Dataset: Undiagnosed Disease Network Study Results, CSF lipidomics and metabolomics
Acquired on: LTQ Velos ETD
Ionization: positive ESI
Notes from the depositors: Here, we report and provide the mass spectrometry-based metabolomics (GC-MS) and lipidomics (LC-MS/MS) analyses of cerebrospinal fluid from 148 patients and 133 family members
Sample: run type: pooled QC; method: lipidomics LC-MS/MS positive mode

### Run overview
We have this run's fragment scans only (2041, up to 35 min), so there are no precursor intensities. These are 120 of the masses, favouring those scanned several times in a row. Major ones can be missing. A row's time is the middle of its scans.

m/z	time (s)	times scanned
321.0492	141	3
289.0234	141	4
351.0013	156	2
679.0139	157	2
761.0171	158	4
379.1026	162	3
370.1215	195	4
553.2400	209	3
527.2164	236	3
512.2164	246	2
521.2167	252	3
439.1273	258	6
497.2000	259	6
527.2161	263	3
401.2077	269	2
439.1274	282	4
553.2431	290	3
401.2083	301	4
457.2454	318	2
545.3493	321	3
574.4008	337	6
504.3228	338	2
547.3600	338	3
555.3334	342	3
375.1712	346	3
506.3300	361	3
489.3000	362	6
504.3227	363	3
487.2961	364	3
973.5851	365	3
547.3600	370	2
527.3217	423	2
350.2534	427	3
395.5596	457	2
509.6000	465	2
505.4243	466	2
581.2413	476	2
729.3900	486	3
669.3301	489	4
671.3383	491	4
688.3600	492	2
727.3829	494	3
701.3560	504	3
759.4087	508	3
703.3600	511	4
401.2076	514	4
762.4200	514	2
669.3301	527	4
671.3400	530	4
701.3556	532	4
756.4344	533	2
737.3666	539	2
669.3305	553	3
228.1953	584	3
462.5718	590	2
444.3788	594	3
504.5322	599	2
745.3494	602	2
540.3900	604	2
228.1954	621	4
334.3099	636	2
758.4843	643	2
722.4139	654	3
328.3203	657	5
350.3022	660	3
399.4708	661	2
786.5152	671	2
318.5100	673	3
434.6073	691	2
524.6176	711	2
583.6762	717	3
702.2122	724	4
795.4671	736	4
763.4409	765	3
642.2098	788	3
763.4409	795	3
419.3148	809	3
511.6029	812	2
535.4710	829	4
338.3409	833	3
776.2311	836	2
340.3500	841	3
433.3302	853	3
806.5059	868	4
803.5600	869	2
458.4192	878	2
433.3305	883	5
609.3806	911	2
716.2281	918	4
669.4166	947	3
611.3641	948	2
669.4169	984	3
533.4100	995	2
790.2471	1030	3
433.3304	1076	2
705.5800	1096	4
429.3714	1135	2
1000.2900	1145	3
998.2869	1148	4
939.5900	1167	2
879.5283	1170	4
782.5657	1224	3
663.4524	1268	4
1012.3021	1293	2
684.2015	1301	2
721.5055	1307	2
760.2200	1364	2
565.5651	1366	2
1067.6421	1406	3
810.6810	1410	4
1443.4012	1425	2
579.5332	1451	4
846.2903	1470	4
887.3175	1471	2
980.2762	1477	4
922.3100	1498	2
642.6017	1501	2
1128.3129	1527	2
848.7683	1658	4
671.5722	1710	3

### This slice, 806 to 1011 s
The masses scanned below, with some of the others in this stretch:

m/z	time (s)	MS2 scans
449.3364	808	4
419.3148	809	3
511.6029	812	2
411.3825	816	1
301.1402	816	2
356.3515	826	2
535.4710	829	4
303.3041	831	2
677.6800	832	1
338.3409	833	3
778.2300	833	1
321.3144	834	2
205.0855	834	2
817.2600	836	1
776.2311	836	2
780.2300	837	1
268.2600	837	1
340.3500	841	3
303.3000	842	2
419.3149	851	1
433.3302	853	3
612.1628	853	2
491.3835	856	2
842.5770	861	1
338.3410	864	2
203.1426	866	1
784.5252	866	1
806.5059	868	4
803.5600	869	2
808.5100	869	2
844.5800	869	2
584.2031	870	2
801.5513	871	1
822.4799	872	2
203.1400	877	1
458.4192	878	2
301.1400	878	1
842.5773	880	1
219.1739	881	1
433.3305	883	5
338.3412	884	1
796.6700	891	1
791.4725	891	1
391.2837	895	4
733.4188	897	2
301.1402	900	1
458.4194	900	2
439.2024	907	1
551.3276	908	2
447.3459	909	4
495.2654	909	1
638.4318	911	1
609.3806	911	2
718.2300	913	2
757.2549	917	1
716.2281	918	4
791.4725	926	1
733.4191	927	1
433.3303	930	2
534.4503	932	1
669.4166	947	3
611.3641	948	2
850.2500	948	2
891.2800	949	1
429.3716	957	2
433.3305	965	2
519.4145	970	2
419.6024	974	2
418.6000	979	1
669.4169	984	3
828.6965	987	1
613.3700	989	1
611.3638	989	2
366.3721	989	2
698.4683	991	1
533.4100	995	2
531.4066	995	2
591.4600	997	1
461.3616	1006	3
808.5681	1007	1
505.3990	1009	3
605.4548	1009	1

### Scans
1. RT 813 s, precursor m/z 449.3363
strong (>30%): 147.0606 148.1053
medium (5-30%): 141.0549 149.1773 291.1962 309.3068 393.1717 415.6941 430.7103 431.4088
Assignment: Best ion formula, uncertain: C26H45N2O4+. This scan alone may not settle the call. Much of the strong signal is not assigned to this ion.

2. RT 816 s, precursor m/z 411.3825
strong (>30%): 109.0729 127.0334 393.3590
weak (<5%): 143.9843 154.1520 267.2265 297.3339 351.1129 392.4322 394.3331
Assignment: Composition C26H51O3+; not identified further. This scan alone may not settle the call. Much of the strong signal is not assigned to this ion.

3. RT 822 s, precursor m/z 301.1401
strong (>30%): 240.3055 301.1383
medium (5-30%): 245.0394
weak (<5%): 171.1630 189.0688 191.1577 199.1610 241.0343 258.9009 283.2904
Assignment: Composition C16H22NaO4+; not identified further. This ion alone may not settle the call.

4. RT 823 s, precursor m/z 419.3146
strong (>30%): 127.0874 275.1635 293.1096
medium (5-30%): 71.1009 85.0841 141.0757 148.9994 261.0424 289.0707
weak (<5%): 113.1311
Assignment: Best ion formula, uncertain: C26H43O4+. Much of the strong signal is not assigned to this ion.

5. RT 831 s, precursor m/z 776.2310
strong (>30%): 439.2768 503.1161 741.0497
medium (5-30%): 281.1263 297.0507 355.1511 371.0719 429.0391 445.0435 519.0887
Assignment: Likely siloxane background ion. This scan alone may not settle the call.

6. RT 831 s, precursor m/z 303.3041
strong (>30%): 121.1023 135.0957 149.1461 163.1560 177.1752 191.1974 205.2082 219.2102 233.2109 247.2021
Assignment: Best ion formula, uncertain: C22H39+. This scan alone may not settle the call. Much of the strong signal is not assigned to this ion.

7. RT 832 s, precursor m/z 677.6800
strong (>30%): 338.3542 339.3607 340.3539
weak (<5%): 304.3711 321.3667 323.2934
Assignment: Best ion formula, uncertain: C44H87N2O2+. What was isolated is the M+2 isotope of that ion.

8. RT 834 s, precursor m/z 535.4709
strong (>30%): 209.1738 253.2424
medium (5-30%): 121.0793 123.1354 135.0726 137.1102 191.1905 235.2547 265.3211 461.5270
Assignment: Composition C34H63O4+; not identified further. This scan alone may not settle the call.

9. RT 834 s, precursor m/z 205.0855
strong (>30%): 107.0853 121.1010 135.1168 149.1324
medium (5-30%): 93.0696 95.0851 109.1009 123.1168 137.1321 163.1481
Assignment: Composition C12H13O3+; not identified further.

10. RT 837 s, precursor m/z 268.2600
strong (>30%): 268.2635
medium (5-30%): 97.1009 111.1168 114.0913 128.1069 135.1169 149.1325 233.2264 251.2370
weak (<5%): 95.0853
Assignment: C17H34NO+; most likely C17H33NO as [M+H]+. No structure assigned.
Peak formulas, by exact mass: 95.0853 = C7H11+; 97.1009 = C7H13+; 111.1168 = C8H15+; 114.0913 = C6H12NO+; 128.1069 = C7H14NO+; 135.1169 = C10H15+; 233.2264 = C17H29+ (loss of H2O + NH3); 251.2370 = C17H31O+ (loss of NH3); 268.2635 = precursor

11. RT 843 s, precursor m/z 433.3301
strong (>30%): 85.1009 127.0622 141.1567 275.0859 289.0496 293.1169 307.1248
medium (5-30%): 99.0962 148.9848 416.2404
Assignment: Best ion formula, uncertain: C27H45O4+. This scan alone may not settle the call. Much of the strong signal is not assigned to this ion.

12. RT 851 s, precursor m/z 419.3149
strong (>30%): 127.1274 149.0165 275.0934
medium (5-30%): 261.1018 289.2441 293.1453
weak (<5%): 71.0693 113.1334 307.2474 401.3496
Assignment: Best ion formula, uncertain: C26H43O4+. This scan alone may not settle the call. Much of the strong signal is not assigned to this ion.

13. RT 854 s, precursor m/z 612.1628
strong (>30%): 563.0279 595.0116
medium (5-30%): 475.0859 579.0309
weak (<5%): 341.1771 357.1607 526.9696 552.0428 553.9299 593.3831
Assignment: Likely siloxane background ion. This scan alone may not settle the call.

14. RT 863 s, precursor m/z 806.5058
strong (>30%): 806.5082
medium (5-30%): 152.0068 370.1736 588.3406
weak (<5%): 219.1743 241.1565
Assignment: [M+Na]+ of C48H69N3O6; a weak lead is CC(C)Cc1cc(Cn2c(=O)n(Cc3cc(CC(C)C)c(O)c(C(C)(C)C)c3)c(=O)n(Cc3cc(CC(C)C)c(O)c(C(C)(C)C)c3)c2=O)cc(C(C)(C)C)c1O or something close to it.
Peak formulas, by exact mass: 152.0068 = C3H3N3NaO3+; 219.1743 = C15H23O+; 241.1565 = C15H22NaO+; 370.1736 = C18H25N3NaO4+; 588.3406 = C33H47N3NaO5+; 806.5082 = precursor

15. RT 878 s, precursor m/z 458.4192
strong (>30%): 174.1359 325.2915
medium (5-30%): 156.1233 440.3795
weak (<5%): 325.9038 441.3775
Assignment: Best ion formula, uncertain: C27H56NO4+. This scan alone may not settle the call. Much of the strong signal is not assigned to this ion.

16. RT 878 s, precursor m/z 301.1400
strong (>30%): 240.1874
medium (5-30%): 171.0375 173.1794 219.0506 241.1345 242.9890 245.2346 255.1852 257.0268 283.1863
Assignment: Best ion formula, uncertain: C16H22NaO4+. This scan alone may not settle the call.

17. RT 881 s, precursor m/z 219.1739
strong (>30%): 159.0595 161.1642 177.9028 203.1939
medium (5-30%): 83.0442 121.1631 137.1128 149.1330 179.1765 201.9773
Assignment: Best ion formula, uncertain: C15H23O+. This scan alone may not settle the call. Much of the strong signal is not assigned to this ion.

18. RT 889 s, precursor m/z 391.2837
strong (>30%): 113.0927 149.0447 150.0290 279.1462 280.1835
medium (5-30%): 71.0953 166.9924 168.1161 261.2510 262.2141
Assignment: Best ion formula, uncertain: C24H39O4+. This scan alone may not settle the call. Much of the strong signal is not assigned to this ion.

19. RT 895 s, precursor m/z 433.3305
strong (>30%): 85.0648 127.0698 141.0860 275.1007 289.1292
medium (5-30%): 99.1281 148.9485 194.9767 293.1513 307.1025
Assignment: Best ion formula, uncertain: C27H45O4+. This scan alone may not settle the call. Much of the strong signal is not assigned to this ion.

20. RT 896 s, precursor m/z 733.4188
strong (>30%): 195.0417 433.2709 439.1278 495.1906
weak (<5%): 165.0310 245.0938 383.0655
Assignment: Ranked ion formulas (unconfirmed): C39H67KO8P+ 0.09. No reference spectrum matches.

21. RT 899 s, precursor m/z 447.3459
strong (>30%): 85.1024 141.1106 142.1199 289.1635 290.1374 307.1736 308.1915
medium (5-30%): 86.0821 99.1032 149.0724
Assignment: Best ion formula, uncertain: C28H47O4+. This scan alone may not settle the call. Much of the strong signal is not assigned to this ion.

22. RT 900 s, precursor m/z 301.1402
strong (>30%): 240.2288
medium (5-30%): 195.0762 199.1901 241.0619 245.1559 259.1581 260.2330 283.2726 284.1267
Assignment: Best ion formula, uncertain: C16H22NaO4+. This scan alone may not settle the call.

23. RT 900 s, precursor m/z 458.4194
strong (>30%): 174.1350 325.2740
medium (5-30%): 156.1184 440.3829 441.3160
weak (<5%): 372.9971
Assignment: Best ion formula, uncertain: C27H56NO4+. This scan alone may not settle the call. Much of the strong signal is not assigned to this ion.

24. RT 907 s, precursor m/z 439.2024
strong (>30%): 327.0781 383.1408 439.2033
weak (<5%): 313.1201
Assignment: C26H32O4P+; most likely C26H31O4P as [M+H]+. No structure assigned.
Peak formulas, by exact mass: 327.0781 = C18H16O4P+; 383.1408 = C22H24O4P+ (loss of C4H8); 439.2033 = precursor
Chance of each structure for C26H31O4P [M+H]+: bis(4-tert-butylphenyl) phenyl phosphate, CC(C)(C)c1ccc(OP(=O)(Oc2ccccc2)Oc2ccc(C(C)(C)C)cc2)cc1, p=0.22; bis(2-tert-butylphenyl) phenyl phosphate, CC(C)(C)c1ccccc1OP(=O)(Oc1ccccc1)Oc1ccccc1C(C)(C)C, p=0.06; none of these, p=0.72

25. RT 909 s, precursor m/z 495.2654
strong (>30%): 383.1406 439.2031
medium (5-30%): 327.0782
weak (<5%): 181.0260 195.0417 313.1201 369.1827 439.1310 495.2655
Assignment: Tentatively tris(4-tert-butylphenyl) phosphate, CC(C)(C)c1ccc(OP(=O)(Oc2ccc(C(C)(C)C)cc2)Oc2ccc(C(C)(C)C)cc2)cc1 (C30H39O4P, [M+H]+). Class: Organic phosphoric acids and derivatives.
Peak formulas, by exact mass: 327.0782 = C18H16O4P+; 383.1406 = C22H24O4P+; 439.2031 = C26H32O4P+ (loss of C4H8); 495.2655 = precursor
Chance of each structure for C30H39O4P [M+H]+: tris(4-tert-butylphenyl) phosphate, CC(C)(C)c1ccc(OP(=O)(Oc2ccc(C(C)(C)C)cc2)Oc2ccc(C(C)(C)C)cc2)cc1, p=0.52; Tris(tert-butylphenyl) phosphate, CC(C)(C)c1ccccc1OP(=O)(Oc1ccccc1C(C)(C)C)Oc1ccccc1C(C)(C)C, p=0.09; tris[4-(2-methylpropyl)phenyl] phosphate, CC(C)Cc1ccc(OP(=O)(Oc2ccc(CC(C)C)cc2)Oc2ccc(CC(C)C)cc2)cc1, p=0.06; none of these, p=0.33

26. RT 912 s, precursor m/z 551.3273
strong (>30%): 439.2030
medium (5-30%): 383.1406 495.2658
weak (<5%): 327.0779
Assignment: Tentatively bis(2,4-ditert-butylphenyl) phenyl phosphate, CC(C)(C)c1ccc(OP(=O)(Oc2ccccc2)Oc2ccc(C(C)(C)C)cc2C(C)(C)C)c(C(C)(C)C)c1 (C34H47O4P, [M+H]+).
Peak formulas, by exact mass: 383.1406 = C22H24O4P+; 439.2030 = C26H32O4P+; 495.2658 = C30H40O4P+ (loss of C4H8)
Chance of each structure for C34H47O4P [M+H]+: bis(2,4-ditert-butylphenyl) phenyl phosphate, CC(C)(C)c1ccc(OP(=O)(Oc2ccccc2)Oc2ccc(C(C)(C)C)cc2C(C)(C)C)c(C(C)(C)C)c1, p=0.55; none of these, p=0.45

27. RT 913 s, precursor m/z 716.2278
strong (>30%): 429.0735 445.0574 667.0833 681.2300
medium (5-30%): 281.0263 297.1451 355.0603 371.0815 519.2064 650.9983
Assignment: Likely siloxane background ion. This scan alone may not settle the call.

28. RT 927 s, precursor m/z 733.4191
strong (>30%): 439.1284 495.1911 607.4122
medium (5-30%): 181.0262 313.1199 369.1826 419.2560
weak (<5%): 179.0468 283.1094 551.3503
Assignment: Ranked ion formulas (unconfirmed): C37H67O10P2+ 0.37; C42H63NaO7P+ 0.08. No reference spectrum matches.

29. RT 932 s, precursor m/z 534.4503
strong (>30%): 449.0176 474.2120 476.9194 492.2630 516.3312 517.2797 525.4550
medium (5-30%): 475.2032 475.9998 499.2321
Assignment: Best ion formula, uncertain: C33H60NO4+. This scan alone may not settle the call. Much of the strong signal is not assigned to this ion.

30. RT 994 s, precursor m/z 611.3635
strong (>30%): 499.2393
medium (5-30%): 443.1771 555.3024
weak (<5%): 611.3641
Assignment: Best ion formula, uncertain: C40H52O3P+.
Peak formulas, by exact mass: 443.1771 = C28H28O3P+; 499.2393 = C32H36O3P+; 555.3024 = C36H44O3P+ (loss of C4H8); 611.3641 = precursor
Chance of each structure for C40H51O3P [M+H]+: CC(C)(C)c1ccc(OP(Oc2ccc(-c3ccccc3)cc2)Oc2ccc(C(C)(C)C)cc2C(C)(C)C)c(C(C)(C)C)c1 (in silico), p=0.10; none of these, p=0.90

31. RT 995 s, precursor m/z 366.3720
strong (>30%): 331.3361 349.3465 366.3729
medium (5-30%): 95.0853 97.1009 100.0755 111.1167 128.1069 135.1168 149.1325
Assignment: A weak lead: FA 24:1 amide, C24H47NO, [M+H]+.
Peak formulas, by exact mass: 95.0853 = C7H11+; 97.1009 = C7H13+; 100.0755 = C5H10NO+; 111.1167 = C8H15+; 128.1069 = C7H14NO+; 135.1168 = C10H15+; 149.1325 = C11H17+; 331.3361 = C24H43+ (loss of H2O + NH3); 349.3465 = C24H45O+ (loss of NH3); 366.3729 = precursor

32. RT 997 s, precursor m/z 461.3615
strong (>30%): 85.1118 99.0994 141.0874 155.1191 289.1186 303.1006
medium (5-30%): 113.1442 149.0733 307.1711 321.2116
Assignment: Composition C29H49O4+; not identified further. This scan alone may not settle the call. Much of the strong signal is not assigned to this ion.

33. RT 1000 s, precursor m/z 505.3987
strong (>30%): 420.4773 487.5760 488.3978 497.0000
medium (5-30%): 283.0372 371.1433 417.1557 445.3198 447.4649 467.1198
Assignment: Best ion formula, uncertain: C30H53N2O4+. This scan alone may not settle the call. Much of the strong signal is not assigned to this ion.

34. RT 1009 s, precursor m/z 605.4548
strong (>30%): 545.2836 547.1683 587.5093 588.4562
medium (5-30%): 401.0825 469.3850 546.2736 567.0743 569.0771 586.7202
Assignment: Best ion formula, uncertain: C40H61O4+.

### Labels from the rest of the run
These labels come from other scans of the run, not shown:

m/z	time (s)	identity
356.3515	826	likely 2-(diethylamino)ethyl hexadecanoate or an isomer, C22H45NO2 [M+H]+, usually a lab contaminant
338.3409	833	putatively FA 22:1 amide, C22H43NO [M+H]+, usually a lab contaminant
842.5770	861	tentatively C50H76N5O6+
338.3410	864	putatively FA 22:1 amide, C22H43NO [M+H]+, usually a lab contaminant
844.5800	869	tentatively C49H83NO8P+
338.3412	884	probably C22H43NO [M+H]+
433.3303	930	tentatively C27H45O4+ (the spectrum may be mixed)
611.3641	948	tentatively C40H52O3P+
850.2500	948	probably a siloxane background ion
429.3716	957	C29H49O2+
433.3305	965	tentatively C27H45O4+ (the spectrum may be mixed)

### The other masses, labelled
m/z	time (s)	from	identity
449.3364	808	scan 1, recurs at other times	tentatively C26H45N2O4+ (the spectrum may be mixed) (perhaps background, or a peak's tail)
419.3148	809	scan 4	tentatively C26H43O4+ (the spectrum may be mixed)
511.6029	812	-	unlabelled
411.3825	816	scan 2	probably C26H51O3+ (the spectrum may be mixed)
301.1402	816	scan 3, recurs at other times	probably C16H22NaO4+ (perhaps background, or a peak's tail)
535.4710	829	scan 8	probably C34H63O4+
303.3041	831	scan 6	tentatively C22H39+ (the spectrum may be mixed)
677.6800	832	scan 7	perhaps an isotope peak of C44H87N2O2+
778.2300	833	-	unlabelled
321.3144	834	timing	probably [M+H-NH3]+ of the molecule that gives 338.3409 (putatively FA 22:1 amide), usually a lab contaminant
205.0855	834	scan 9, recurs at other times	probably C12H13O3+ (perhaps background, or a peak's tail)
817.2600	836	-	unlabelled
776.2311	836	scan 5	probably a siloxane background ion
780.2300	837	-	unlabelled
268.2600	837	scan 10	probably C17H33NO [M+H]+
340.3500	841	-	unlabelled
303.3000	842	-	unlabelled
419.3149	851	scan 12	tentatively C26H43O4+ (the spectrum may be mixed)
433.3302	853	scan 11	tentatively C27H45O4+ (the spectrum may be mixed)
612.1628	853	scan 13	probably a siloxane background ion
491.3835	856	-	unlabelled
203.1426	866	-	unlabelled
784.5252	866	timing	probably [M+H]+ of the molecule that gives 806.5059 (C48H69N3O6), usually a lab contaminant
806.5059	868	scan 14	tentatively CC(C)Cc1cc(Cn2c(=O)n(Cc3cc(CC(C)C)c(O)c(C(C)(C)C)c3)c(=O)n(Cc3cc(CC(C)C)c(O)c(C(C)(C)C)c3)c2=O)cc(C(C)(C)C)c1O or an isomer, C48H69N3O6 [M+Na]+, usually a lab contaminant
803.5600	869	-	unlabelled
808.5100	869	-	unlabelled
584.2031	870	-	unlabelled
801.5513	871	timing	probably [M+NH4]+ of the molecule that gives 806.5059 (C48H69N3O6), usually a lab contaminant
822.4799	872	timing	probably [M+K]+ of the molecule that gives 806.5059 (C48H69N3O6), usually a lab contaminant
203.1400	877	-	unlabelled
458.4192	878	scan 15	tentatively C27H56NO4+ (the spectrum may be mixed)
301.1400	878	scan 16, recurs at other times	tentatively C16H22NaO4+ (perhaps background, or a peak's tail)
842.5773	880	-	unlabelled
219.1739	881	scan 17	tentatively C15H23O+ (the spectrum may be mixed)
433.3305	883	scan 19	tentatively C27H45O4+ (the spectrum may be mixed)
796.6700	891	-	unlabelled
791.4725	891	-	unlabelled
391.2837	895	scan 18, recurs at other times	tentatively C24H39O4+ (the spectrum may be mixed) (perhaps background, or a peak's tail)
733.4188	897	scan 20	unlabelled
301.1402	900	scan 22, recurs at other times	tentatively C16H22NaO4+ (perhaps background, or a peak's tail)
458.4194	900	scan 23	tentatively C27H56NO4+ (the spectrum may be mixed)
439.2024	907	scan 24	probably C26H31O4P [M+H]+
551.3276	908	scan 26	tentatively bis(2,4-ditert-butylphenyl) phenyl phosphate, C34H47O4P [M+H]+, usually a lab contaminant
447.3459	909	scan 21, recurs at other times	tentatively C28H47O4+ (the spectrum may be mixed) (perhaps background, or a peak's tail)
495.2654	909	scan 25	tentatively tris(4-tert-butylphenyl) phosphate, C30H39O4P [M+H]+, usually a lab contaminant
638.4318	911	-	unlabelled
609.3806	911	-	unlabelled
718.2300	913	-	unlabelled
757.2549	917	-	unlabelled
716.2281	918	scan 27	probably a siloxane background ion
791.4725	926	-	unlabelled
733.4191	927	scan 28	unlabelled
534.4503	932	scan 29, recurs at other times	tentatively C33H60NO4+ (the spectrum may be mixed) (perhaps background, or a peak's tail)
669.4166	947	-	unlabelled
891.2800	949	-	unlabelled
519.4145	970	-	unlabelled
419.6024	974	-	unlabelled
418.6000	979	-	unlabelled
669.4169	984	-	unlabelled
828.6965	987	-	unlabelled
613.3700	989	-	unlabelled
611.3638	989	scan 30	tentatively C40H52O3P+
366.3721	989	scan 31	tentatively FA 24:1 amide, C24H47NO [M+H]+, usually a lab contaminant
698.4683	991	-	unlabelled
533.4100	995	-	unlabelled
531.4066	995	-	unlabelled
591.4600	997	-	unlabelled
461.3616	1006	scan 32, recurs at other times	probably C29H49O4+ (the spectrum may be mixed) (perhaps background, or a peak's tail)
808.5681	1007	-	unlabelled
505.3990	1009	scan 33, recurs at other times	tentatively C30H53N2O4+ (the spectrum may be mixed) (perhaps background, or a peak's tail)
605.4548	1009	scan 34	tentatively C40H61O4+

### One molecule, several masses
- At 833 s, 2 masses probably come from one molecule, putatively FA 22:1 amide (C22H43NO), usually a lab contaminant: 338.3409 [M+H]+ and 321.3144 [M+H-NH3]+.
- At 868 s, 4 masses probably come from one molecule, tentatively CC(C)Cc1cc(Cn2c(=O)n(Cc3cc(CC(C)C)c(O)c(C(C)(C)C)c3)c(=O)n(Cc3cc(CC(C)C)c(O)c(C(C)(C)C)c3)c2=O)cc(C(C)(C)C)c1O or an isomer (C48H69N3O6), usually a lab contaminant: 806.5059 [M+Na]+, 784.5252 [M+H]+, 801.5513 [M+NH4]+ and 822.4799 [M+K]+.